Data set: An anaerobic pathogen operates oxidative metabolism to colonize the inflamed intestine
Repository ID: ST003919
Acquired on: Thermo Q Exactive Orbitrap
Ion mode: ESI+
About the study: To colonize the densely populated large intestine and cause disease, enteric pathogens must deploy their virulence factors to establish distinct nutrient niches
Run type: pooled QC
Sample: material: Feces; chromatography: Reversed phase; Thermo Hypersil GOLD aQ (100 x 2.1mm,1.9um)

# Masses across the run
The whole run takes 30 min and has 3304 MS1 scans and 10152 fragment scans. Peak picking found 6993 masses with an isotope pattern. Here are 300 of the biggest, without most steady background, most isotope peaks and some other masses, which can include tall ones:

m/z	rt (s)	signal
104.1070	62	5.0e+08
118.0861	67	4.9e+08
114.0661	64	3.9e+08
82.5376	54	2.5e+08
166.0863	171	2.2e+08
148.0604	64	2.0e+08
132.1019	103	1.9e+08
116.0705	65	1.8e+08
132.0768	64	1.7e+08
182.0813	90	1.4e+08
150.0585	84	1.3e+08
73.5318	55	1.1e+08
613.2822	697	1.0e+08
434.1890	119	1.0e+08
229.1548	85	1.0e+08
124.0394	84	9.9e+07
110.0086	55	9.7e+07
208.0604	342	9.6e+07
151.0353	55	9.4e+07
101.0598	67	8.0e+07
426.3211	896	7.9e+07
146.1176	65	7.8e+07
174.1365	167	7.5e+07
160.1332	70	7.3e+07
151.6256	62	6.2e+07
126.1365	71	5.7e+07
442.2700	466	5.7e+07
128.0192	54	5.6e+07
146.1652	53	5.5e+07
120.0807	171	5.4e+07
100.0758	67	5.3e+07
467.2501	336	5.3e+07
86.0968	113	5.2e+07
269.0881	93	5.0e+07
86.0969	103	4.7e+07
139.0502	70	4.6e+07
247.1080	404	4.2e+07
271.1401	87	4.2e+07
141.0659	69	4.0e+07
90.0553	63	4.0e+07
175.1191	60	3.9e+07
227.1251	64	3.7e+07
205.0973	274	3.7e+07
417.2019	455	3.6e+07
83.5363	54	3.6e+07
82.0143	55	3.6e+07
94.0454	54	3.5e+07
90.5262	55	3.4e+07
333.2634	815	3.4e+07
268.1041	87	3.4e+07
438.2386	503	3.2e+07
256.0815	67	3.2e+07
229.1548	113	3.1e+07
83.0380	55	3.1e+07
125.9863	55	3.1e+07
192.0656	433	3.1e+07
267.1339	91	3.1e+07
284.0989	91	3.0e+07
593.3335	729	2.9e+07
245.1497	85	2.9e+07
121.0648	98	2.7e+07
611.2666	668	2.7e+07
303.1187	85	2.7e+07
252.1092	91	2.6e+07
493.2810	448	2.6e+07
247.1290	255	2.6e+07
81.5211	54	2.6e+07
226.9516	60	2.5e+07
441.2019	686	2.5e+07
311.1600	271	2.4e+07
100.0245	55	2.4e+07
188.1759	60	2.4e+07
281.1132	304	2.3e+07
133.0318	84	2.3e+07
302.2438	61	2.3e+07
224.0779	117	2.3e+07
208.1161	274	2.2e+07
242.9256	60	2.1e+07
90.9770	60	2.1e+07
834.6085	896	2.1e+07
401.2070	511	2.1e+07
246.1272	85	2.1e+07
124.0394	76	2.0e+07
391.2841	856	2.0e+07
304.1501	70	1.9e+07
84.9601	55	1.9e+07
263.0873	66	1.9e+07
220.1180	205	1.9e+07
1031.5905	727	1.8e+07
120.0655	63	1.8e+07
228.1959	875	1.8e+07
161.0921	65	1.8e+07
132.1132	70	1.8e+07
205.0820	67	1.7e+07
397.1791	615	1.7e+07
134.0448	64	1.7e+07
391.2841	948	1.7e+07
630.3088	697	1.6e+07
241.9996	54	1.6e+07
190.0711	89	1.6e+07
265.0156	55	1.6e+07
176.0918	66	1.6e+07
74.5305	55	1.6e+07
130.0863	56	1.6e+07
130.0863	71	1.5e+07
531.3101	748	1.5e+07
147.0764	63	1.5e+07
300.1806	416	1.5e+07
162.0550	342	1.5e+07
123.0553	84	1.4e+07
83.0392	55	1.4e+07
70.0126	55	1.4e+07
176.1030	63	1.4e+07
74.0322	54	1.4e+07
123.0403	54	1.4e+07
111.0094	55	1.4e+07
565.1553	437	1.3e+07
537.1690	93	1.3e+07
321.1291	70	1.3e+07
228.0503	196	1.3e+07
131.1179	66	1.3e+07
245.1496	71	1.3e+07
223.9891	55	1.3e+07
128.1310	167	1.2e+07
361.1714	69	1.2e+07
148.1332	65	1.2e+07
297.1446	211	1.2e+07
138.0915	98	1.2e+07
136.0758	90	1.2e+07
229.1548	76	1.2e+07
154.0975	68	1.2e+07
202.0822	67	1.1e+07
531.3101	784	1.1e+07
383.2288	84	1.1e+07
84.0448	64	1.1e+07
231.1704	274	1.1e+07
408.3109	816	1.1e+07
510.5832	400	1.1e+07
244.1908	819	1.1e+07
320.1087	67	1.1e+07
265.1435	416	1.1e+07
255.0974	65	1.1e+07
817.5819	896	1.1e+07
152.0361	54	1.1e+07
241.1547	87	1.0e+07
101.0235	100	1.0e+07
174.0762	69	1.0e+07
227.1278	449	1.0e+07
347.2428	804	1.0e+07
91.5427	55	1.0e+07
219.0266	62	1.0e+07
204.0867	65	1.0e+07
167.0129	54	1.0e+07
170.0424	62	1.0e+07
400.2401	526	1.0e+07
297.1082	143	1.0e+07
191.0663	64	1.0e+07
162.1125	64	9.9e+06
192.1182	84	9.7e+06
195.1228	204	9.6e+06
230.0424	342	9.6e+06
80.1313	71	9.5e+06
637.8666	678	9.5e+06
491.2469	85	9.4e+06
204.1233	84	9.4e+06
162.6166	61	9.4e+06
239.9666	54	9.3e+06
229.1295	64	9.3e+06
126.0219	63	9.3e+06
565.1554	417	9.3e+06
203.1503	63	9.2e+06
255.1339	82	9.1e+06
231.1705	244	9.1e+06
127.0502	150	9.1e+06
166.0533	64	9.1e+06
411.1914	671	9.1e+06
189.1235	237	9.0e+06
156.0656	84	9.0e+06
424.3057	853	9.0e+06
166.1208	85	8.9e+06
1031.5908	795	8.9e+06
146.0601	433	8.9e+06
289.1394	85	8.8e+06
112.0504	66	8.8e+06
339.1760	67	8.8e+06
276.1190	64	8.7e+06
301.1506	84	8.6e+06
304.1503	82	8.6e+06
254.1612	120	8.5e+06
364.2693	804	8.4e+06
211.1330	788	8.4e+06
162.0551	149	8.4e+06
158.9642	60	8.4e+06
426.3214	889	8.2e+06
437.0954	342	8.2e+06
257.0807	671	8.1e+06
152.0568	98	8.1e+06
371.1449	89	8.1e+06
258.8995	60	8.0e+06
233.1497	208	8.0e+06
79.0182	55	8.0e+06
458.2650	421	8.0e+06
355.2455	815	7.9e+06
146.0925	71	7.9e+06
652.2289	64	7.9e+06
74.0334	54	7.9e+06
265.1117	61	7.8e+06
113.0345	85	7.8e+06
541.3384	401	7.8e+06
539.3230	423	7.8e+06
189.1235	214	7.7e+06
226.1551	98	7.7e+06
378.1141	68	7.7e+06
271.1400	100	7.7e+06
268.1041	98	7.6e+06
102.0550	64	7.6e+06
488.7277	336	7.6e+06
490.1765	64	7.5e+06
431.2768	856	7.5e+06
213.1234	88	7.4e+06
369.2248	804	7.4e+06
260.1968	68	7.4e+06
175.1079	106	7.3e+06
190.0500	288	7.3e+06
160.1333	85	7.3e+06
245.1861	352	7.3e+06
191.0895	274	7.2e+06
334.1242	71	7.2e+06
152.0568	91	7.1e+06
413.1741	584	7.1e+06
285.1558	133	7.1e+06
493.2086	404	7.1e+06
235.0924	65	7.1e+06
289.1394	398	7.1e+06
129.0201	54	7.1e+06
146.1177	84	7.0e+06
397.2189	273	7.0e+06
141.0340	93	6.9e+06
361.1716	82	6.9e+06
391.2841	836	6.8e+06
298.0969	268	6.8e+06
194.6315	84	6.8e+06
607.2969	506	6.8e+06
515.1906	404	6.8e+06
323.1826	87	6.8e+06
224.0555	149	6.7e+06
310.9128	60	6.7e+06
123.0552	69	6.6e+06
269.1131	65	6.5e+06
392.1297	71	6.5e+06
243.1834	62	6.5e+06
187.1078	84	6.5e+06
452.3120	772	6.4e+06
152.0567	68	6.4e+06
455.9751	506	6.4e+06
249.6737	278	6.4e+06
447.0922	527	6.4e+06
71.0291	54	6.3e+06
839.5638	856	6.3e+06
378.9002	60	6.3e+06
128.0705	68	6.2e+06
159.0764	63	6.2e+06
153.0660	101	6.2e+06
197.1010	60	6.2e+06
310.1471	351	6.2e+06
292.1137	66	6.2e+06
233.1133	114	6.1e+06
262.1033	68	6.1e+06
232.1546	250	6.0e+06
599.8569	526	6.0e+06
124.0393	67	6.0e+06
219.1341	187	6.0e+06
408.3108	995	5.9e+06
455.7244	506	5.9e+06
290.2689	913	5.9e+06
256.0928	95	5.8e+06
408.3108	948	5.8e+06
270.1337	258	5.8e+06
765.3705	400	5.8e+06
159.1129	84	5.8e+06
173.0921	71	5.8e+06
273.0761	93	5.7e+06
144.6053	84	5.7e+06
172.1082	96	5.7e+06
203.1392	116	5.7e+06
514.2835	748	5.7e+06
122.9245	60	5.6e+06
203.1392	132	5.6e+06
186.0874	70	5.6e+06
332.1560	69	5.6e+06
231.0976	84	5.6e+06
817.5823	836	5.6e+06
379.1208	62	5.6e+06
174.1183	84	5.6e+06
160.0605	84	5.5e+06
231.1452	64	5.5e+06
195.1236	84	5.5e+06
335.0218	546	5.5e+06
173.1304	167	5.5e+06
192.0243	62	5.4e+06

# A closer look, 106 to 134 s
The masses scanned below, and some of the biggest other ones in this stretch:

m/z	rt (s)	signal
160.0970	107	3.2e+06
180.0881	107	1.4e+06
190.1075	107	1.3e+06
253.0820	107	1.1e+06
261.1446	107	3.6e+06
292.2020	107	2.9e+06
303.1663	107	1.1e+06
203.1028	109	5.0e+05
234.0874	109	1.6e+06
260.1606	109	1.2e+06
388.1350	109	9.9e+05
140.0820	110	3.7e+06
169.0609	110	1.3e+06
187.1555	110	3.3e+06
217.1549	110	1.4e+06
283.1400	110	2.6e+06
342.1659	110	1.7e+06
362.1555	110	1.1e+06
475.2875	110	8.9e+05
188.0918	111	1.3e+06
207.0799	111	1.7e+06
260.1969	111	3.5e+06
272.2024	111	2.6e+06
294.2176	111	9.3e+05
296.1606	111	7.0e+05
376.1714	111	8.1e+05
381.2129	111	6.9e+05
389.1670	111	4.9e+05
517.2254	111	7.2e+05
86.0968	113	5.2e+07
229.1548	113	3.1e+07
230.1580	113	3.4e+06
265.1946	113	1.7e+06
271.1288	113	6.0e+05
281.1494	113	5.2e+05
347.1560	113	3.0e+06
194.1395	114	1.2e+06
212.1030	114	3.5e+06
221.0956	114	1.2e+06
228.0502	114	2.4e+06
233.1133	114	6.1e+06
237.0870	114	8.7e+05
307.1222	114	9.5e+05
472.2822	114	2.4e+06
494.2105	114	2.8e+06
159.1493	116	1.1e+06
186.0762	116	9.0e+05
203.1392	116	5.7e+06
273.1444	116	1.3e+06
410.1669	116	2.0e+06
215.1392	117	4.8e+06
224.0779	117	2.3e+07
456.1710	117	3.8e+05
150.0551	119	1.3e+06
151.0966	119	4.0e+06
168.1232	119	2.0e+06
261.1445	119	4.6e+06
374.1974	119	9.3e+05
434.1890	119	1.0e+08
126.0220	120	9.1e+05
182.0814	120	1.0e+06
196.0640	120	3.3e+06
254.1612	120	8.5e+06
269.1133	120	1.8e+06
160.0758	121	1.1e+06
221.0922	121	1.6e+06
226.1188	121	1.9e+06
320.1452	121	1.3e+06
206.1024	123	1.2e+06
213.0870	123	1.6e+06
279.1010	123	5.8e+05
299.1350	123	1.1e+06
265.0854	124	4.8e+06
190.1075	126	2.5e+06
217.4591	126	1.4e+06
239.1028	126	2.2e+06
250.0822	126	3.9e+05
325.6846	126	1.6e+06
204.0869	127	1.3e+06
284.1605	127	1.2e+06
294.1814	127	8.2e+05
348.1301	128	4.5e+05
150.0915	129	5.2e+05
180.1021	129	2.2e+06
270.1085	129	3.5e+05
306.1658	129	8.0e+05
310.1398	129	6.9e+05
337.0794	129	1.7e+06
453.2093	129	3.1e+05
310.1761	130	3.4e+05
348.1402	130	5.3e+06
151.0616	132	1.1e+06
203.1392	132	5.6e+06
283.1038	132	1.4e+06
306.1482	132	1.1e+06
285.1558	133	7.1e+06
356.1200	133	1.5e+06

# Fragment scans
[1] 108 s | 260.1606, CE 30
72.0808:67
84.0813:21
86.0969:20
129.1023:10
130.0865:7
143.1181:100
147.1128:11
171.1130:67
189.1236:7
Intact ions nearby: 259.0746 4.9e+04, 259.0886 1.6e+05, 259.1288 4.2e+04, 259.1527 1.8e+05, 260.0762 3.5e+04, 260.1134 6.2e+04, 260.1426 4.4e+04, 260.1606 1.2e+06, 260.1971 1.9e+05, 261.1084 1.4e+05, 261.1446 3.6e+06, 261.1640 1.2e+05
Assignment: Tentatively Val-Ala-Ala, CC(NC(=O)C(C)NC(=O)C(N)C(C)C)C(=O)O or a related isomer (C11H21N3O4, [M+H]+). Likely class: Polypeptides.
Assigned peaks:
m/z 189.1236 C8H17N2O3+ (loss of C3H5NO)
m/z 171.1130 C8H15N2O2+ (loss of C3H7NO2)
m/z 147.1128 C6H15N2O2+
m/z 143.1181 C7H15N2O+
m/z 130.0865 C6H12NO2+
m/z 129.1023 C6H13N2O+
m/z 86.0969 C5H12N+
m/z 84.0813 C5H10N+
m/z 72.0808 C4H10N+

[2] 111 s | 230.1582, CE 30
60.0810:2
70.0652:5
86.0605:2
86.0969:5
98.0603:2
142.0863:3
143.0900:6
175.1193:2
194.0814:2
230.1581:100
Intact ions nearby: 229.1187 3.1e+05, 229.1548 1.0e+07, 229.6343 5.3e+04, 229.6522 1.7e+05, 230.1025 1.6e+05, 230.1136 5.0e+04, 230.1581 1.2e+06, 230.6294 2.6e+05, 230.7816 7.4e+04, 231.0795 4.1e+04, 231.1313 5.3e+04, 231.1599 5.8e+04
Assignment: The ion is C11H21N2O3+. Likely class: Carboxylic acids and derivatives. The selected precursor is its M+1 isotope peak.

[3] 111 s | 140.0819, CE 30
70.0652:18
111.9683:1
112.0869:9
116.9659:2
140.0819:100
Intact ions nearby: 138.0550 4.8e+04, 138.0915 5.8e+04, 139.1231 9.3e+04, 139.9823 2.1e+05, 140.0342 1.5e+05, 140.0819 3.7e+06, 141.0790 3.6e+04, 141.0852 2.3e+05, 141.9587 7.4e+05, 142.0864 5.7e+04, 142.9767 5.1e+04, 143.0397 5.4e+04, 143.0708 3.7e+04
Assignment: Ion C6H10N3O+, likely [M+H]+ of C6H9N3O; structure open.
Assigned peaks:
m/z 140.0819 C6H10N3O+ (precursor)
m/z 112.0869 C5H10N3+ (loss of CO)
m/z 70.0652 C4H8N+ (loss of C2H2N2O)

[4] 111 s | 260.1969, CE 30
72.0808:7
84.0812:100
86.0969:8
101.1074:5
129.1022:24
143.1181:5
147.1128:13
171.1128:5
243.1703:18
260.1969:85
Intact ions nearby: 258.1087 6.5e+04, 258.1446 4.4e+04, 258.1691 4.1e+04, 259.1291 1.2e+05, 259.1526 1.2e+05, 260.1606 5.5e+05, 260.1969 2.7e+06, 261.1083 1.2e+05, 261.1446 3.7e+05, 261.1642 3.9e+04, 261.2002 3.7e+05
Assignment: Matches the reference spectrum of H-Lys-Leu-OH. Formula C12H25N3O3, ion [M+H]+, structure CC(C)CC(NC(=O)C(N)CCCCN)C(=O)O. The spectrum does not separate it from Lysyl-Isoleucine (CCC(C)C(NC(=O)C(N)CCCCN)C(=O)O). (Organic acids and derivatives > Carboxylic acids and derivatives).
Assigned peaks:
m/z 260.1969 C12H26N3O3+ (precursor)
m/z 243.1703 C12H23N2O3+ (loss of NH3)
m/z 147.1128 C6H15N2O2+
m/z 129.1022 C6H13N2O+
m/z 101.1074 C5H13N2+
m/z 86.0969 C5H12N+
m/z 84.0812 C5H10N+

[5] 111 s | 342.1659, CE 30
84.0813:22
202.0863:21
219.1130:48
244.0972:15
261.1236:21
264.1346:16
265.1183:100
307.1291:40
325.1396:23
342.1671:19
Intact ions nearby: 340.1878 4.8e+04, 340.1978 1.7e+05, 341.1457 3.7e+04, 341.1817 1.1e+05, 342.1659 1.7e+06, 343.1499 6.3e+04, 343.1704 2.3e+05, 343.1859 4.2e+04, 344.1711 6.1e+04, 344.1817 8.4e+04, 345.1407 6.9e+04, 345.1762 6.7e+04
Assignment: C15H24N3O6+ fits the precursor's mass; [M+H]+ of C15H23N3O6. Structure not assigned.
Assigned peaks:
m/z 342.1671 C15H24N3O6+ (precursor)
m/z 325.1396 C15H21N2O6+ (loss of NH3)
m/z 307.1291 C15H19N2O5+ (loss of H2O + NH3)
m/z 265.1183 C13H17N2O4+ (loss of C2H7NO2)
m/z 264.1346 C13H18N3O3+ (loss of C2H6O3)
m/z 261.1236 C14H17N2O3+
m/z 244.0972 C14H14NO3+
m/z 219.1130 C12H15N2O2+
m/z 202.0863 C12H12NO2+
m/z 84.0813 C5H10N+

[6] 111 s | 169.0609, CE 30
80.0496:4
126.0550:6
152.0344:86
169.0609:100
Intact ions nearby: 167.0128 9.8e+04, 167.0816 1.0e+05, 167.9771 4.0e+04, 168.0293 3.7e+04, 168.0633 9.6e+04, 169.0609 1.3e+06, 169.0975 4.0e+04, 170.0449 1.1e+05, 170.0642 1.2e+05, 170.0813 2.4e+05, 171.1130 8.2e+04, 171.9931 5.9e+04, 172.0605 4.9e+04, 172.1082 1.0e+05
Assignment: The ion is C7H9N2O3+.
Assigned peaks:
m/z 169.0609 C7H9N2O3+ (precursor)
m/z 152.0344 C7H6NO3+ (loss of NH3)
m/z 126.0550 C6H8NO2+ (loss of HNCO)
m/z 80.0496 C5H6N+ (loss of C2H3NO3)

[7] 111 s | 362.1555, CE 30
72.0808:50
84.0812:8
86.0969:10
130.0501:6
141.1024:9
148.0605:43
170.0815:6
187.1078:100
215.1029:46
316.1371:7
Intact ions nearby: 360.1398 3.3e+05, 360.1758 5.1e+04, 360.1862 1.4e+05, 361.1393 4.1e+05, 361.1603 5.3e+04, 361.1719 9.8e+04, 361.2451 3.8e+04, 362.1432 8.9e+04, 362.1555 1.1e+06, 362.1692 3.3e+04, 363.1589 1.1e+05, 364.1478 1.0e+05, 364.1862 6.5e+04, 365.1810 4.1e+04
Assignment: Tentatively Asp-Val-Glu, CC(C)C(NC(=O)C(N)CC(=O)O)C(=O)NC(CCC(=O)O)C(=O)O or a related isomer (C14H23N3O8, [M+H]+). Likely class: Polypeptides.
Possible structures for C14H23N3O8 [M+H]+ (probability):
Asp-Val-Glu, CC(C)C(NC(=O)C(N)CC(=O)O)C(=O)NC(CCC(=O)O)C(=O)O (42%)
Val-Asp-Glu, CC(C)C(N)C(=O)NC(CC(=O)O)C(=O)NC(CCC(=O)O)C(=O)O (7%)
none of these (51%)
Assigned peaks:
m/z 215.1029 C9H15N2O4+
m/z 187.1078 C8H15N2O3+
m/z 170.0815 C8H12NO3+
m/z 148.0605 C5H10NO4+
m/z 141.1024 C7H13N2O+
m/z 130.0501 C5H8NO3+
m/z 86.0969 C5H12N+
m/z 84.0812 C5H10N+
m/z 72.0808 C4H10N+

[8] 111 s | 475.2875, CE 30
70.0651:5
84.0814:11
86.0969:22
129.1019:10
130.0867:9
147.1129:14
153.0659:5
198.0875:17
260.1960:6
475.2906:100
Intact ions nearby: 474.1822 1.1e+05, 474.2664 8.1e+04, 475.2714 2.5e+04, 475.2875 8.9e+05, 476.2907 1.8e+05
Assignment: Ion formula probably C20H39N6O7+. Likely class: Polypeptides.
Assigned peaks:
m/z 475.2906 C20H39N6O7+ (precursor)
m/z 198.0875 C8H12N3O3+
m/z 153.0659 C7H9N2O2+
m/z 147.1129 C6H15N2O2+
m/z 130.0867 C6H12NO2+
m/z 129.1019 C6H13N2O+
m/z 86.0969 C5H12N+
m/z 84.0814 C5H10N+
m/z 70.0651 C4H8N+

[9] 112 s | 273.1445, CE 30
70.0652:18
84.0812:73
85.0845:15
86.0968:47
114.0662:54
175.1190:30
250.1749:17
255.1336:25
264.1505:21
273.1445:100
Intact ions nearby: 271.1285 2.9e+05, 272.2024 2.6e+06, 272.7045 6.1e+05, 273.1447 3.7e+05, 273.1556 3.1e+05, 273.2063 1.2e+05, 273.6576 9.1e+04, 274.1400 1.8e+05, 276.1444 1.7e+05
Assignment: Ion C12H21N2O5+, likely [M+H]+ of C12H20N2O5; structure open. This scan alone may not settle the call. The spectrum may be mixed.
Assigned peaks:
m/z 273.1445 C12H21N2O5+ (precursor)
m/z 255.1336 C12H19N2O4+ (loss of H2O)
m/z 86.0968 C5H12N+
m/z 84.0812 C5H10N+
m/z 70.0652 C4H8N+

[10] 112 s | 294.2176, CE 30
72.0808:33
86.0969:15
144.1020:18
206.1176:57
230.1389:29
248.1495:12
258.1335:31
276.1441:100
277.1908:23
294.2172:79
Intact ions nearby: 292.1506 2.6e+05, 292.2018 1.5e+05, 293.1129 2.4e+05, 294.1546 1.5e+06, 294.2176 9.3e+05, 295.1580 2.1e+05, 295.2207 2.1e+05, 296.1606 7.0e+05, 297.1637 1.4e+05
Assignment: Ion formula probably C16H28N3O2+. The spectrum may be mixed.

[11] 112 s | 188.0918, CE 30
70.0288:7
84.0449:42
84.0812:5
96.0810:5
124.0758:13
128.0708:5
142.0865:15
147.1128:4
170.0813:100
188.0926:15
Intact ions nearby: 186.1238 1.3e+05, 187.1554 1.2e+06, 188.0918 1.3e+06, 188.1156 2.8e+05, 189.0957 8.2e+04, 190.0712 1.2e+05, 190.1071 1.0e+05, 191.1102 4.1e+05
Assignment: Ion C8H14NO4+, likely [M+H]+ of C8H13NO4; structure open. Likely class: Carboxylic acids and derivatives.
Possible structures for C8H13NO4 [M+H]+ (probability):
4-amino-5-oxo-5-prop-2-enoxypentanoic acid, C=CCOC(=O)C(N)CCC(=O)O (10%)
2-(prop-2-enylamino)pentanedioic acid, C=CCNC(CCC(=O)O)C(=O)O (5%)
none of these (85%)
Assigned peaks:
m/z 188.0926 C8H14NO4+ (precursor)
m/z 170.0813 C8H12NO3+ (loss of H2O)
m/z 142.0865 C7H12NO2+ (loss of CH2O2)
m/z 128.0708 C6H10NO2+ (loss of C2H4O2)
m/z 124.0758 C7H10NO+ (loss of CH2O2 + H2O)
m/z 96.0810 C6H10N+ (loss of C2H4O4)
m/z 84.0812 C5H10N+
m/z 84.0449 C4H6NO+
m/z 70.0288 C3H4NO+

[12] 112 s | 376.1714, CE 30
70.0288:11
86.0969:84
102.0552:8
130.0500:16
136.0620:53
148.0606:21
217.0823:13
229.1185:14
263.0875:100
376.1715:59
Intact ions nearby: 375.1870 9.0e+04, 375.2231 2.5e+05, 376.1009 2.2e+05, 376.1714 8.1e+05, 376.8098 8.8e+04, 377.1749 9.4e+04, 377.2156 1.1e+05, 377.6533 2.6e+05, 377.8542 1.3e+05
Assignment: Tentatively Ile-Asp-Glu, CCC(C)C(N)C(=O)NC(CC(=O)O)C(=O)NC(CCC(=O)O)C(=O)O or a related isomer (C15H25N3O8, [M+H]+). Likely class: Polypeptides.
Possible structures for C15H25N3O8 [M+H]+ (probability):
Ile-Asp-Glu, CCC(C)C(N)C(=O)NC(CC(=O)O)C(=O)NC(CCC(=O)O)C(=O)O (38%)
Leu-Asp-Glu, CC(C)CC(N)C(=O)NC(CC(=O)O)C(=O)NC(CCC(=O)O)C(=O)O (5%)
none of these (57%)
Assigned peaks:
m/z 376.1715 C15H26N3O8+ (precursor)
m/z 263.0875 C9H15N2O7+
m/z 229.1185 C10H17N2O4+
m/z 217.0823 C8H13N2O5+
m/z 148.0606 C5H10NO4+
m/z 130.0500 C5H8NO3+
m/z 102.0552 C4H8NO2+
m/z 86.0969 C5H12N+
m/z 70.0288 C3H4NO+

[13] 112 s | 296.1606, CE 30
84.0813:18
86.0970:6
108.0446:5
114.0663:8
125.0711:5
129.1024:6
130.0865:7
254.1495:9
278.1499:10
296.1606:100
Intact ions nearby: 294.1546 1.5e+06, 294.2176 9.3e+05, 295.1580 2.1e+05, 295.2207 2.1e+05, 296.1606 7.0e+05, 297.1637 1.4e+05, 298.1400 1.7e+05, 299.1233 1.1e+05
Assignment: Ion formula probably C14H22N3O4+.
Assigned peaks:
m/z 296.1606 C14H22N3O4+ (precursor)
m/z 278.1499 C14H20N3O3+ (loss of H2O)
m/z 254.1495 C12H20N3O3+ (loss of C2H2O)
m/z 130.0865 C6H12NO2+
m/z 129.1024 C6H13N2O+
m/z 125.0711 C6H9N2O+
m/z 114.0663 C4H8N3O+
m/z 108.0446 C6H6NO+
m/z 86.0970 C5H12N+
m/z 84.0813 C5H10N+

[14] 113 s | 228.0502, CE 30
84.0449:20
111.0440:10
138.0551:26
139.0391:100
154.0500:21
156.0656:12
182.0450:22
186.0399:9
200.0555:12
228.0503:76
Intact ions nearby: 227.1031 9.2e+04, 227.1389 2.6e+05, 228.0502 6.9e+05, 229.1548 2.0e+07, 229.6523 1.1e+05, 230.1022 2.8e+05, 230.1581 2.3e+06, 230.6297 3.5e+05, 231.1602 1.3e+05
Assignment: The ion is C9H10NO6+. Likely class: Carboxylic acids and derivatives.
Assigned peaks:
m/z 228.0503 C9H10NO6+ (precursor)
m/z 200.0555 C8H10NO5+ (loss of CO)
m/z 186.0399 C7H8NO5+ (loss of C2H2O)
m/z 182.0450 C8H8NO4+ (loss of CH2O2)
m/z 156.0656 C7H10NO3+ (loss of C2O3)
m/z 154.0500 C7H8NO3+ (loss of C2H2O3)
m/z 139.0391 C7H7O3+ (loss of C2H3NO3)
m/z 138.0551 C7H8NO2+ (loss of C2H2O4)
m/z 111.0440 C6H7O2+
m/z 84.0449 C4H6NO+

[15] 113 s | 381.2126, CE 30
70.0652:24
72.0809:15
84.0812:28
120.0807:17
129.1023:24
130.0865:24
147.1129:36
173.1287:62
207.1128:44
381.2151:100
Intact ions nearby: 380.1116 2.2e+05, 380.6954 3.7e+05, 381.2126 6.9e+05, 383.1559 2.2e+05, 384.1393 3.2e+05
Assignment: Ion formula probably C18H29N4O5+.
Possible structures for C18H28N4O5 [M+H]+ (probability):
Ala-Tyr-Lys, CC(N)C(=O)NC(Cc1ccc(O)cc1)C(=O)NC(CCCCN)C(=O)O (14%)
tyrosylalanyllysine, CC(NC(=O)C(N)Cc1ccc(O)cc1)C(=O)NC(CCCCN)C(=O)O (9%)
serylphenylalanyllysine, NCCCCC(NC(=O)C(Cc1ccccc1)NC(=O)C(N)CO)C(=O)O (7%)
Phe-Ser-Lys, NCCCCC(NC(=O)C(CO)NC(=O)C(N)Cc1ccccc1)C(=O)O (5%)
none of these (65%)
Assigned peaks:
m/z 381.2151 C18H29N4O5+ (precursor)
m/z 207.1128 C11H15N2O2+
m/z 173.1287 C8H17N2O2+
m/z 147.1129 C6H15N2O2+
m/z 130.0865 C6H12NO2+
m/z 129.1023 C6H13N2O+
m/z 120.0807 C8H10N+
m/z 84.0812 C5H10N+
m/z 72.0809 C4H10N+
m/z 70.0652 C4H8N+

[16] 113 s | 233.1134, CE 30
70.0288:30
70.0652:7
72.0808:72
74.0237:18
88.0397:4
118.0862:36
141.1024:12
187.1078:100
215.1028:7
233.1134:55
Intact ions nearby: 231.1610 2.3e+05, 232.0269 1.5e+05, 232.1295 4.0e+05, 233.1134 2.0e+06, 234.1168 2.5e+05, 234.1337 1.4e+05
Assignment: Ion C9H17N2O5+, likely [M+H]+ of C9H16N2O5; structure open.
Possible structures for C9H16N2O5 [M+H]+ (probability):
CC(C)C(NC(=O)CC(N)C(=O)O)C(=O)O (46%)
Aspartyl-Valine, CC(C)C(NC(=O)C(N)CC(=O)O)C(=O)O (17%)
none of these (37%)
Assigned peaks:
m/z 233.1134 C9H17N2O5+ (precursor)
m/z 215.1028 C9H15N2O4+ (loss of H2O)
m/z 187.1078 C8H15N2O3+ (loss of CH2O2)
m/z 141.1024 C7H13N2O+ (loss of C2H4O4)
m/z 118.0862 C5H12NO2+
m/z 88.0397 C3H6NO2+
m/z 74.0237 C2H4NO2+
m/z 72.0808 C4H10N+
m/z 70.0652 C4H8N+
m/z 70.0288 C3H4NO+

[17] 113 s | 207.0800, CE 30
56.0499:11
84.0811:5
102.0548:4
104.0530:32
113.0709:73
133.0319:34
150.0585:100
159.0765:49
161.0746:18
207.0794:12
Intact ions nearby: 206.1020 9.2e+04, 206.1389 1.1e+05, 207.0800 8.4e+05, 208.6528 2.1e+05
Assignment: Neutral formula C7H14N2O3S ([M+H]+); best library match Glycyl-dl-methionine, SMILES CSCCC(NC(=O)CN)C(=O)O. Compound class: Organic acids and derivatives / Carboxylic acids and derivatives.
Assigned peaks:
m/z 207.0794 C7H15N2O3S+ (precursor)
m/z 161.0746 C6H13N2OS+ (loss of CH2O2)
m/z 159.0765 C6H11N2O3+ (loss of CH4S)
m/z 150.0585 C5H12NO2S+ (*NC(CCSC)C(=O)O)
m/z 133.0319 C5H9O2S+ (*C(CCSC)C(=O)O)
m/z 113.0709 C5H9N2O+ (loss of C2H6O2S)
m/z 104.0530 C4H10NS+
m/z 102.0548 C4H8NO2+
m/z 84.0811 C5H10N+
m/z 56.0499 C3H6N+

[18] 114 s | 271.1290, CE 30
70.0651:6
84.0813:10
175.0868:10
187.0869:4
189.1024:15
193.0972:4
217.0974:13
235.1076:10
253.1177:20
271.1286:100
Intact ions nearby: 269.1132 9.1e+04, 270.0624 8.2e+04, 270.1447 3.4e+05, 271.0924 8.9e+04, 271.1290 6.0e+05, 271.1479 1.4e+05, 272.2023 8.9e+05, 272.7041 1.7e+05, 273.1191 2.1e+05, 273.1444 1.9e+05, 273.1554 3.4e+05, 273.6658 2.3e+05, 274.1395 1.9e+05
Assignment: Ion C12H19N2O5+, likely [M+H]+ of C12H18N2O5; structure open. Likely class: Diazines.
Possible structures for C12H18N2O5 [M+H]+ (probability):
OCC(O)C=Cc1cnc(CC(O)C(O)CO)cn1 (27%)
none of these (73%)
Assigned peaks:
m/z 271.1286 C12H19N2O5+ (precursor)
m/z 253.1177 C12H17N2O4+ (loss of H2O)
m/z 235.1076 C12H15N2O3+ (loss of 2 H2O)
m/z 217.0974 C12H13N2O2+ (loss of 3 H2O)
m/z 193.0972 C10H13N2O2+ (loss of C2H6O3)
m/z 189.1024 C11H13N2O+
m/z 187.0869 C11H11N2O+
m/z 175.0868 C10H11N2O+
m/z 84.0813 C5H10N+
m/z 70.0651 C4H8N+

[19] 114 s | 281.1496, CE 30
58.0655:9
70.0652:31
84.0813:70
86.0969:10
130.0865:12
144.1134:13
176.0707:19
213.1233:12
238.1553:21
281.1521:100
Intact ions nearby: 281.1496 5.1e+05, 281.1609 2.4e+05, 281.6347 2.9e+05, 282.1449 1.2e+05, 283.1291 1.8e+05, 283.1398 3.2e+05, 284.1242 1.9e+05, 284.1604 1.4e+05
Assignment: Fragments with one fitting formula: 144.1134 C6H14N3O+, 130.0865 C6H12NO2+, 86.0969 C5H12N+, 84.0813 C5H10N+, 70.0652 C4H8N+, 58.0655 C3H8N+. Commonly read as 84.0813 (lysine or pipecolate immonium), 70.0652 (proline immonium), though other structures fit. The spectrum may be mixed.

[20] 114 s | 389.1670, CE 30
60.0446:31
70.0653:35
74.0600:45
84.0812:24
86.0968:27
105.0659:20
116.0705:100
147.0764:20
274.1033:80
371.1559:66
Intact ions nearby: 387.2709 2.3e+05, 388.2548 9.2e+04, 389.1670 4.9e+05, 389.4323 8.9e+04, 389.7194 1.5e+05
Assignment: Ion C15H25N4O8+, likely [M+H]+ of C15H24N4O8; structure open.
Assigned peaks:
m/z 371.1559 C15H23N4O7+ (loss of H2O)
m/z 274.1033 C10H16N3O6+
m/z 147.0764 C5H11N2O3+
m/z 116.0705 C5H10NO2+
m/z 105.0659 C3H9N2O2+
m/z 86.0968 C5H12N+
m/z 84.0812 C5H10N+
m/z 74.0600 C3H8NO+
m/z 70.0653 C4H8N+
m/z 60.0446 C2H6NO+

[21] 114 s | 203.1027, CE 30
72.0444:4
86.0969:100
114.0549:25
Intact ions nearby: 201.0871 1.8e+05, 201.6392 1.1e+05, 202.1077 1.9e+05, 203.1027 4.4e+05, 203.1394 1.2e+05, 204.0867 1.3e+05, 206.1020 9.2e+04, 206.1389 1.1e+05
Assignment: Ion C8H15N2O4+, likely [M+H]+ of C8H14N2O4; structure open. Likely class: Carboxylic acids and derivatives.
Possible structures for C8H14N2O4 [M+H]+ (probability):
3-(3-acetamidopropanoylamino)propanoic acid, CC(=O)NCCC(=O)NCCC(=O)O (8%)
2-[[(2S)-2-acetamidopropanoyl]amino]propanoic acid, CC(=O)NC(C)C(=O)NC(C)C(=O)O (5%)
2-(3-acetamidopropanoylamino)propanoic acid, CC(=O)NCCC(=O)NC(C)C(=O)O (in silico) (4%)
none of these (83%)
Assigned peaks:
m/z 114.0549 C5H8NO2+ (loss of C3H7NO2)
m/z 86.0969 C5H12N+
m/z 72.0444 C3H6NO+

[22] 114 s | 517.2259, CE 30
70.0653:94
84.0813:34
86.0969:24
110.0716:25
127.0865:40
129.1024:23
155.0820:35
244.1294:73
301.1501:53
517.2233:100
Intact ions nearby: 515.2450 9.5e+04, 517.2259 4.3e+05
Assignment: Fragments with one fitting formula: 155.0820 C7H11N2O2+, 129.1024 C6H13N2O+, 127.0865 C6H11N2O+, 110.0716 C5H8N3+, 86.0969 C5H12N+, 84.0813 C5H10N+, 70.0653 C4H8N+. Commonly read as 110.0716 (histidine immonium), 86.0969 (leucine or isoleucine immonium), 84.0813 (lysine or pipecolate immonium), though other structures fit.

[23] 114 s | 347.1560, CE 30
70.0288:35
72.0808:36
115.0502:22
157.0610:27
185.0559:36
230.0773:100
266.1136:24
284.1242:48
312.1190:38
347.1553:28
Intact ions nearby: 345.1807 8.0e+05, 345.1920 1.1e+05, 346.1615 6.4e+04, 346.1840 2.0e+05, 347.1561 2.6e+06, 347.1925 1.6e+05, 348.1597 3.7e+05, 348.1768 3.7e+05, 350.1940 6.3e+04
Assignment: Ion C13H23N4O7+, likely [M+H]+ of C13H22N4O7; structure open.
Assigned peaks:
m/z 347.1553 C13H23N4O7+ (precursor)
m/z 312.1190 C13H18N3O6+ (loss of H2O + NH3)
m/z 284.1242 C12H18N3O5+ (loss of CH5NO2)
m/z 266.1136 C12H16N3O4+
m/z 230.0773 C8H12N3O5+
m/z 185.0559 C7H9N2O4+
m/z 157.0610 C6H9N2O3+
m/z 115.0502 C4H7N2O2+
m/z 72.0808 C4H10N+
m/z 70.0288 C3H4NO+

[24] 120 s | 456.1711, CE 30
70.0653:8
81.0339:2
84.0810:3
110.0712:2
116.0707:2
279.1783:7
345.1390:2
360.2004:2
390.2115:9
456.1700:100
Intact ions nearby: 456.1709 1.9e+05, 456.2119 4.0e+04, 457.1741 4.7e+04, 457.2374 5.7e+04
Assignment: Ion C17H31N5NaO4S2+, likely [M+Na]+ of C17H31N5O4S2; structure open. This ion alone may not settle the call.
Assigned peaks:
m/z 456.1700 C17H31N5NaO4S2+ (precursor)
m/z 390.2115 C17H29N5NaO4+ (loss of H2S2)
m/z 360.2004 C16H27N5NaO3+ (loss of CH4OS2)
m/z 345.1390 C12H26N4NaO2S2+
m/z 116.0707 C5H10NO2+
m/z 110.0712 C5H8N3+
m/z 84.0810 C5H10N+
m/z 81.0339 C5H5O+
m/z 70.0653 C4H8N+

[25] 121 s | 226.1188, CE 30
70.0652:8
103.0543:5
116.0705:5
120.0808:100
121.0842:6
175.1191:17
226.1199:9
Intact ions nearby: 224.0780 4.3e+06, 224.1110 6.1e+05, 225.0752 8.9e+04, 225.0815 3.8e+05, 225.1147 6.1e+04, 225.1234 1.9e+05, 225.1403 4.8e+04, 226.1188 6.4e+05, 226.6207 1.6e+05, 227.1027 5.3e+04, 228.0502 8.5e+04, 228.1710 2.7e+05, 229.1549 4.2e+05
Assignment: Ion formula probably C10H16N3O3+. The call may need more than this one scan.
Assigned peaks:
m/z 226.1199 C10H16N3O3+ (precursor)
m/z 120.0808 C8H10N+
m/z 116.0705 C5H10NO2+
m/z 103.0543 C8H7+
m/z 70.0652 C4H8N+

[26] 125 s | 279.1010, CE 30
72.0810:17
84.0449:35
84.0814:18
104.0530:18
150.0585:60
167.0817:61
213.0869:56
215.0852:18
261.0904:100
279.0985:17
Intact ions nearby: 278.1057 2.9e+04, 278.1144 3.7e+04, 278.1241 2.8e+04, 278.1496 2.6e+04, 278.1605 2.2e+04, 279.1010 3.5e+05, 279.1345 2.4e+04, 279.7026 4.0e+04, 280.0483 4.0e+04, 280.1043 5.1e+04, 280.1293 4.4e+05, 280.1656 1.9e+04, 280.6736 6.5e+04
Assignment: Tentatively Glu-Met, CSCCC(NC(=O)C(N)CCC(=O)O)C(=O)O or a related isomer (C10H18N2O5S, [M+H]+). Likely class: Carboxylic acids and derivatives.
Assigned peaks:
m/z 279.0985 C10H19N2O5S+ (precursor)
m/z 261.0904 C10H17N2O4S+ (loss of H2O)
m/z 215.0852 C9H15N2O2S+ (loss of CH2O2 + H2O)
m/z 213.0869 C9H13N2O4+
m/z 167.0817 C8H11N2O2+
m/z 150.0585 C5H12NO2S+
m/z 104.0530 C4H10NS+
m/z 84.0814 C5H10N+
m/z 84.0449 C4H6NO+
m/z 72.0810 C4H10N+

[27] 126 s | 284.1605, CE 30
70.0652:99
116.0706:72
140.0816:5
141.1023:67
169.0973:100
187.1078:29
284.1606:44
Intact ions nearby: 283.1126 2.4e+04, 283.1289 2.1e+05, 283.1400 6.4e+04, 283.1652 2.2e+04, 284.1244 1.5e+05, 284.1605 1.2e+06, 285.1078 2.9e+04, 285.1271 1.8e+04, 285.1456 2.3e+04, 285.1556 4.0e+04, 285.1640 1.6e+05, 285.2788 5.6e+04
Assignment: Likely Pro-Ala-Pro, CC(NC(=O)C1CCCN1)C(=O)N1CCCC1C(=O)O or a close isomer (C13H21N3O4, [M+H]+).
Assigned peaks:
m/z 284.1606 C13H22N3O4+ (precursor)
m/z 187.1078 C8H15N2O3+ (loss of C5H7NO)
m/z 169.0973 C8H13N2O2+
m/z 141.1023 C7H13N2O+
m/z 140.0816 C6H10N3O+
m/z 116.0706 C5H10NO2+
m/z 70.0652 C4H8N+

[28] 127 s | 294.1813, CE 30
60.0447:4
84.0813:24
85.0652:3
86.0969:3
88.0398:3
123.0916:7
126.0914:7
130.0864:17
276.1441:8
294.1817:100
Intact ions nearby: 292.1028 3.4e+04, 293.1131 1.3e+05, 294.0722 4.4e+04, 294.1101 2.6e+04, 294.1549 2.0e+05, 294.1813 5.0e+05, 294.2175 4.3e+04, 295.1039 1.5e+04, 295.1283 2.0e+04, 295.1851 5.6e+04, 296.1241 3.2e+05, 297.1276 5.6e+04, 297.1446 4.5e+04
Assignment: Ion formula probably C15H24N3O3+. Likely class: Carboxylic acids and derivatives.
Possible structures for C15H24N3O3 [M]+ (probability):
CC(=O)NC(CCCC[n+]1ccc(N(C)C)cc1)C(=O)O (in silico) (14%)
none of these (86%)
Assigned peaks:
m/z 294.1817 C15H24N3O3+ (precursor)
m/z 130.0864 C6H12NO2+
m/z 126.0914 C7H12NO+
m/z 123.0916 C7H11N2+
m/z 88.0398 C3H6NO2+
m/z 86.0969 C5H12N+
m/z 85.0652 C5H9O+
m/z 84.0813 C5H10N+
m/z 60.0447 C2H6NO+

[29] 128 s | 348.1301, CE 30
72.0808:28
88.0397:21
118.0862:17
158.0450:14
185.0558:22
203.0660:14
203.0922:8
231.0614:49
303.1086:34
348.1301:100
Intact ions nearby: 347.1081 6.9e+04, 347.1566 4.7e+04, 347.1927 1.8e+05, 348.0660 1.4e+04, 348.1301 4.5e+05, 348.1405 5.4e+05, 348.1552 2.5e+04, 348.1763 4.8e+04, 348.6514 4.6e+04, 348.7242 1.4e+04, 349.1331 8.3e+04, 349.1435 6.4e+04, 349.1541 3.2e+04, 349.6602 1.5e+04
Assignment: Losses from the precursor: CH3NO to 303.1086. Fragments with one fitting formula: 158.0450 C6H8NO4+, 118.0862 C5H12NO2+, 88.0397 C3H6NO2+, 72.0808 C4H10N+. The spectrum may be mixed.

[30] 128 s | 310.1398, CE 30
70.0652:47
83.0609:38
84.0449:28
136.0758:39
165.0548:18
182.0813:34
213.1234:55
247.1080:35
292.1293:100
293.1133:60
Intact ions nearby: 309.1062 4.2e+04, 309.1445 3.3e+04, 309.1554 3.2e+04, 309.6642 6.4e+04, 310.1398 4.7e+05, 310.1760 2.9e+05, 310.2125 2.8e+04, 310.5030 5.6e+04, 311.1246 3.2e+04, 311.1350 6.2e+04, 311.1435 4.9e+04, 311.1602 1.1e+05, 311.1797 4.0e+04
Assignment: Tentatively Gln-Tyr, NC(=O)CCC(N)C(=O)NC(Cc1ccc(O)cc1)C(=O)O or a related isomer (C14H19N3O5, [M+H]+). Likely class: Carboxylic acids and derivatives. The spectrum may be mixed.
Assigned peaks:
m/z 293.1133 C14H17N2O5+ (loss of NH3)
m/z 292.1293 C14H18N3O4+ (loss of H2O)
m/z 247.1080 C13H15N2O3+ (loss of CH5NO2)
m/z 213.1234 C10H17N2O3+ (loss of C4H3NO2)
m/z 182.0813 C9H12NO3+
m/z 165.0548 C9H9O3+
m/z 136.0758 C8H10NO+
m/z 84.0449 C4H6NO+
m/z 83.0609 C4H7N2+
m/z 70.0652 C4H8N+

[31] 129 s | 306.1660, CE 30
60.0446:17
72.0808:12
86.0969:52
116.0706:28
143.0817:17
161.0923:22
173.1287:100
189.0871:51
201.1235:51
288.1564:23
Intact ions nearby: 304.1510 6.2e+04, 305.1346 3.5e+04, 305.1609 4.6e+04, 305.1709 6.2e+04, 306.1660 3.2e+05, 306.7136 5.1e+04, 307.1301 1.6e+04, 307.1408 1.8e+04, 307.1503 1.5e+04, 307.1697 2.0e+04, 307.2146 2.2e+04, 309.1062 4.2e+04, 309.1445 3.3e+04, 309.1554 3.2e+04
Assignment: Ion C12H24N3O6+, likely [M+H]+ of C12H23N3O6; structure open. Likely class: Polypeptides.
Possible structures for C12H23N3O6 [M+H]+ (probability):
Ser-Leu-Ser, CC(C)CC(NC(=O)C(N)CO)C(=O)NC(CO)C(=O)O (16%)
Ser-Ile-Ser, CCC(C)C(NC(=O)C(N)CO)C(=O)NC(CO)C(=O)O (4%)
none of these (80%)
Assigned peaks:
m/z 288.1564 C12H22N3O5+ (loss of H2O)
m/z 201.1235 C9H17N2O3+
m/z 189.0871 C7H13N2O4+
m/z 173.1287 C8H17N2O2+
m/z 161.0923 C6H13N2O3+
m/z 143.0817 C6H11N2O2+
m/z 116.0706 C5H10NO2+
m/z 86.0969 C5H12N+
m/z 72.0808 C4H10N+
m/z 60.0446 C2H6NO+

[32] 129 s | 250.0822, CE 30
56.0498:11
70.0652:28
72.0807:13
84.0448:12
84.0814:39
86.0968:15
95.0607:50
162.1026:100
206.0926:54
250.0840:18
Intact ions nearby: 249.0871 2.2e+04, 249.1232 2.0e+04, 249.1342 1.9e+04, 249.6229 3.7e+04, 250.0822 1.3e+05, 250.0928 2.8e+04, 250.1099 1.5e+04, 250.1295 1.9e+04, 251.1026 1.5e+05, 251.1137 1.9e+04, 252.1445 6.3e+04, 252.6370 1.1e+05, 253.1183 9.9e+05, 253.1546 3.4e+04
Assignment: Ion formula probably C11H12N3O4+.
Assigned peaks:
m/z 250.0840 C11H12N3O4+ (precursor)
m/z 206.0926 C10H12N3O2+ (loss of CO2)
m/z 162.1026 C9H12N3+ (loss of C2O4)
m/z 95.0607 C5H7N2+
m/z 84.0448 C4H6NO+
m/z 70.0652 C4H8N+
m/z 56.0498 C3H6N+

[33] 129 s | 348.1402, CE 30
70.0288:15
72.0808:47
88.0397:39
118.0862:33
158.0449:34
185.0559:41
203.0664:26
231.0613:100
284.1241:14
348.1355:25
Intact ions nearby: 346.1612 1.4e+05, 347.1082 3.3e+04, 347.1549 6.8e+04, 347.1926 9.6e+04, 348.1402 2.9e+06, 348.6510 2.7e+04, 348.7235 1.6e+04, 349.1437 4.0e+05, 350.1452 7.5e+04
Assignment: Tentatively Asp-Asp-Val, CC(C)C(NC(=O)C(CC(=O)O)NC(=O)C(N)CC(=O)O)C(=O)O or a related isomer (C13H21N3O8, [M+H]+).
Possible structures for C13H21N3O8 [M+H]+ (probability):
Asp-Asp-Val, CC(C)C(NC(=O)C(CC(=O)O)NC(=O)C(N)CC(=O)O)C(=O)O (42%)
none of these (58%)
Assigned peaks:
m/z 284.1241 C12H18N3O5+ (loss of CH2O2 + H2O)
m/z 231.0613 C8H11N2O6+
m/z 203.0664 C7H11N2O5+
m/z 185.0559 C7H9N2O4+
m/z 158.0449 C6H8NO4+
m/z 118.0862 C5H12NO2+
m/z 88.0397 C3H6NO2+
m/z 72.0808 C4H10N+
m/z 70.0288 C3H4NO+

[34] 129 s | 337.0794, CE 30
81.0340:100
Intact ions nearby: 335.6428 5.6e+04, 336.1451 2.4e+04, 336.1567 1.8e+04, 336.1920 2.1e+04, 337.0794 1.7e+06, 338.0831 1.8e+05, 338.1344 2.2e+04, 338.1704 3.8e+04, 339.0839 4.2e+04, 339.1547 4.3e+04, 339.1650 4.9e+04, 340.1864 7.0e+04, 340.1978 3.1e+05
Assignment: Ion C11H18N2O8P+, likely [M+H]+ of C11H17N2O8P; structure open.
Possible structures for C11H17N2O8P [M+H]+ (probability):
COP(=O)(O)OCC1OC(n2cc(C)c(=O)[nH]c2=O)CC1O (10%)
COC1CC(n2cc(C)c(=O)[nH]c2=O)OC1COP(=O)(O)O (10%)
Cc1cn(C2CC(O)C(COCP(=O)(O)O)O2)c(=O)[nH]c1=O (3%)
none of these (77%)
Assigned peaks:
m/z 81.0340 C5H5O+

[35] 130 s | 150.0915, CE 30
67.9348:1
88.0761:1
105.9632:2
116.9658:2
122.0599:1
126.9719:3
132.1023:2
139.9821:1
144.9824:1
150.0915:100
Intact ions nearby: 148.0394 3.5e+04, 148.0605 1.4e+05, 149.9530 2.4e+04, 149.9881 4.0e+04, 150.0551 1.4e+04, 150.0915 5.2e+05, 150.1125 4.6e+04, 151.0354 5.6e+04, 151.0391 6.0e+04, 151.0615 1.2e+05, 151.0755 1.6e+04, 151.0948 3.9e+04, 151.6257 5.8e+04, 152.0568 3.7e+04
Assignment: Losses from the precursor: C2H4 to 122.0599. Fragments with one fitting formula: 122.0599 C7H8NO+.

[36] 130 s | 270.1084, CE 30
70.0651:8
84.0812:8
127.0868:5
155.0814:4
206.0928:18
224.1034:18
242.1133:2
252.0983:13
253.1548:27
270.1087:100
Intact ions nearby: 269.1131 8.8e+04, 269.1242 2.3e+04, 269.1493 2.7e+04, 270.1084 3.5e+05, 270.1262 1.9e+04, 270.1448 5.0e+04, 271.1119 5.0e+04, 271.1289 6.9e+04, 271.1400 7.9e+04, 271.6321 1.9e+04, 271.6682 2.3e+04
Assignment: Losses from the precursor: H2O to 252.0983, CH2O2 to 224.1034, CH2O2 + H2O to 206.0928. Fragments with one fitting formula: 155.0814 C7H11N2O2+, 127.0868 C6H11N2O+, 84.0812 C5H10N+, 70.0651 C4H8N+. Commonly read as 84.0812 (lysine or pipecolate immonium), 70.0651 (proline immonium), though other structures fit.

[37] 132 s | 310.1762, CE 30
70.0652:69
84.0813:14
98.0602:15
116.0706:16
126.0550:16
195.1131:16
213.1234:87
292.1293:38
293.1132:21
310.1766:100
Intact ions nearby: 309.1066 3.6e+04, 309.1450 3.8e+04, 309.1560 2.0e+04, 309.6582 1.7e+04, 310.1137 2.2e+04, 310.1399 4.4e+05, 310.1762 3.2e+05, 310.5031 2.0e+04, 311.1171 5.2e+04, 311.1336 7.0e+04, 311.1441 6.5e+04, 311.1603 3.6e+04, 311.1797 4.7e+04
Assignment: Likely Pro-Pro-Pro, O=C(O)C1CCCN1C(=O)C1CCCN1C(=O)C1CCCN1 or a close isomer (C15H23N3O4, [M+H]+). Likely class: Polypeptides. The spectrum may be mixed.
Assigned peaks:
m/z 310.1766 C15H24N3O4+ (precursor)
m/z 213.1234 C10H17N2O3+ (loss of C5H7NO)
m/z 195.1131 C10H15N2O2+
m/z 126.0550 C6H8NO2+
m/z 116.0706 C5H10NO2+
m/z 98.0602 C5H8NO+
m/z 84.0813 C5H10N+
m/z 70.0652 C4H8N+

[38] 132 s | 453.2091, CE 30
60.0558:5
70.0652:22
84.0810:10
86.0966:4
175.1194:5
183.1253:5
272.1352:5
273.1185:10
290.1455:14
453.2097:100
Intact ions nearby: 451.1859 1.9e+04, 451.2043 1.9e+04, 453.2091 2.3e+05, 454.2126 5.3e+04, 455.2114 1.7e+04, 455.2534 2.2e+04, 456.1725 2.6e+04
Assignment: Fragments with one fitting formula: 86.0966 C5H12N+, 84.0810 C5H10N+, 70.0652 C4H8N+. Commonly read as 86.0966 (leucine or isoleucine immonium), 84.0810 (lysine or pipecolate immonium), 70.0652 (proline immonium), though other structures fit.

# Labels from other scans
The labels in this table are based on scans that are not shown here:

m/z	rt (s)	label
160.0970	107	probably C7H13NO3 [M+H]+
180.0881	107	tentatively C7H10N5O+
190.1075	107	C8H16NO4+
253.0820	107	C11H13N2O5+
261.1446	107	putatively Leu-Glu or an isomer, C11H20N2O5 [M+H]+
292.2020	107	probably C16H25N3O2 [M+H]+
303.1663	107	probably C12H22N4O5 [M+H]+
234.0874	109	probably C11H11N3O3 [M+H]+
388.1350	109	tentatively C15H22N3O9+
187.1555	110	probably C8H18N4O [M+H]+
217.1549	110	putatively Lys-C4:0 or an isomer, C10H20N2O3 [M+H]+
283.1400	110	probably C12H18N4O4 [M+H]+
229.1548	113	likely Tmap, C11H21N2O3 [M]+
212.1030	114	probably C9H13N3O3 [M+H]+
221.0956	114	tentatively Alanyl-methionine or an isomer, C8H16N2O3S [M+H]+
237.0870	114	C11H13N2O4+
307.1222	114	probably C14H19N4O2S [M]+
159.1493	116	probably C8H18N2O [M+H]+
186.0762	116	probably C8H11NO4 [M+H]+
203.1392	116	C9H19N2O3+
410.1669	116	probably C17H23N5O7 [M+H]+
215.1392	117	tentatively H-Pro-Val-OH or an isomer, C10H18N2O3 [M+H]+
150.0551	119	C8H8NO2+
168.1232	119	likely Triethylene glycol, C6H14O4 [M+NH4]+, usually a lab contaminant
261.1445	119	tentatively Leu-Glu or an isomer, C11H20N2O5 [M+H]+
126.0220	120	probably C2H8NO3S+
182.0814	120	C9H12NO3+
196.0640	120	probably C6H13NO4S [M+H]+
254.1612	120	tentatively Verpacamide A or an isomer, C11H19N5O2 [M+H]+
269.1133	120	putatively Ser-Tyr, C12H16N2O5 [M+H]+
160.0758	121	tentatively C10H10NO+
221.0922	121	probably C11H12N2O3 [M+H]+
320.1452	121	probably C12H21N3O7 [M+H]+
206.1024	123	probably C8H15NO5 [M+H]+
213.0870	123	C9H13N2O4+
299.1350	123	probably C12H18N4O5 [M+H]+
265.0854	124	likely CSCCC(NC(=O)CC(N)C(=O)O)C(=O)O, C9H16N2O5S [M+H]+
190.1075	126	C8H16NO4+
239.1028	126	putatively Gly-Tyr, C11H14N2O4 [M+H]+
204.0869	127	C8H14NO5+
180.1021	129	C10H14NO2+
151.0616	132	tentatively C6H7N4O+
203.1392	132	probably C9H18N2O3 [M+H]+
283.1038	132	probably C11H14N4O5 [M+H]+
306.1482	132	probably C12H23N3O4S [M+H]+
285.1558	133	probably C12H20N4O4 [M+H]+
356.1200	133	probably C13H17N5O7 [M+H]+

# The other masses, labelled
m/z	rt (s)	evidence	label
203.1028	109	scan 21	probably C8H14N2O4 [M+H]+
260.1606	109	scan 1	tentatively Val-Ala-Ala or an isomer, C11H21N3O4 [M+H]+
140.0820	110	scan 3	probably C6H9N3O [M+H]+
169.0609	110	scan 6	C7H9N2O3+
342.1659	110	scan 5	probably C15H23N3O6 [M+H]+
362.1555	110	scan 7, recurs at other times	tentatively Asp-Val-Glu or an isomer, C14H23N3O8 [M+H]+ (perhaps background, or a peak's tail)
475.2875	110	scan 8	tentatively C20H39N6O7+
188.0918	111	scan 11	probably C8H13NO4 [M+H]+
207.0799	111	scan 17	putatively Glycyl-dl-methionine, C7H14N2O3S [M+H]+
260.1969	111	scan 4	putatively H-Lys-Leu-OH or an isomer, C12H25N3O3 [M+H]+
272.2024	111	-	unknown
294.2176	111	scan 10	tentatively C16H28N3O2+ (the spectrum may be mixed)
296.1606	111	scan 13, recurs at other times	tentatively C14H22N3O4+ (perhaps background, or a peak's tail)
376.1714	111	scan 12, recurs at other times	tentatively Ile-Asp-Glu or an isomer, C15H25N3O8 [M+H]+ (perhaps background, or a peak's tail)
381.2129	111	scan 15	tentatively C18H29N4O5+
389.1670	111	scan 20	probably C15H24N4O8 [M+H]+
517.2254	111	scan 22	unknown
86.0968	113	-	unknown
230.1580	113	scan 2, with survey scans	probably an isotope peak of 229.1548
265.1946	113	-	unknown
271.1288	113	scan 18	probably C12H18N2O5 [M+H]+
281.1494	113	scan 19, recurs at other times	unknown (perhaps background, or a peak's tail)
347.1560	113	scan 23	probably C13H22N4O7 [M+H]+
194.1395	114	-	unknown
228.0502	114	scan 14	C9H10NO6+
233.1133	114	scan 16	probably C9H16N2O5 [M+H]+
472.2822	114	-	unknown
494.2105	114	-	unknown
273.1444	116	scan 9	probably C12H20N2O5 [M+H]+ (the spectrum may be mixed)
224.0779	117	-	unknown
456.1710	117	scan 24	probably C17H31N5O4S2 [M+Na]+
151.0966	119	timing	probably [M+H]+ of the molecule that gives 168.1232 (likely Triethylene glycol), usually a lab contaminant
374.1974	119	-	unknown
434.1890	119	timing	probably [M+H]+ of the molecule that gives 456.1710 (C17H31N5O4S2)
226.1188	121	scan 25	tentatively C10H16N3O3+
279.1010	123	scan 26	tentatively Glu-Met or an isomer, C10H18N2O5S [M+H]+
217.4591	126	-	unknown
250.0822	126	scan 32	tentatively C11H12N3O4+
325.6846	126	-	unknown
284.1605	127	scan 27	likely Pro-Ala-Pro or an isomer, C13H21N3O4 [M+H]+
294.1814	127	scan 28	tentatively C15H24N3O3+
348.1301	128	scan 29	unknown
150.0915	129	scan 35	unknown
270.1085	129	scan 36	unknown
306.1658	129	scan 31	probably C12H23N3O6 [M+H]+
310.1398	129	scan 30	tentatively Gln-Tyr or an isomer, C14H19N3O5 [M+H]+ (the spectrum may be mixed)
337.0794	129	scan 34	probably C11H17N2O8P [M+H]+
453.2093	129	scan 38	unknown
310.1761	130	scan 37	likely Pro-Pro-Pro or an isomer, C15H23N3O4 [M+H]+ (the spectrum may be mixed)
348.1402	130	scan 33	tentatively Asp-Asp-Val or an isomer, C13H21N3O8 [M+H]+

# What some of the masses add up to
- At 117 s, 2 masses probably come from one molecule, C17H31N5O4S2: 456.1710 [M+Na]+ and 434.1890 [M+H]+.
- At 119 s, 2 masses probably come from one molecule, likely Triethylene glycol (C6H14O4), usually a lab contaminant: 168.1232 [M+NH4]+ and 151.0966 [M+H]+.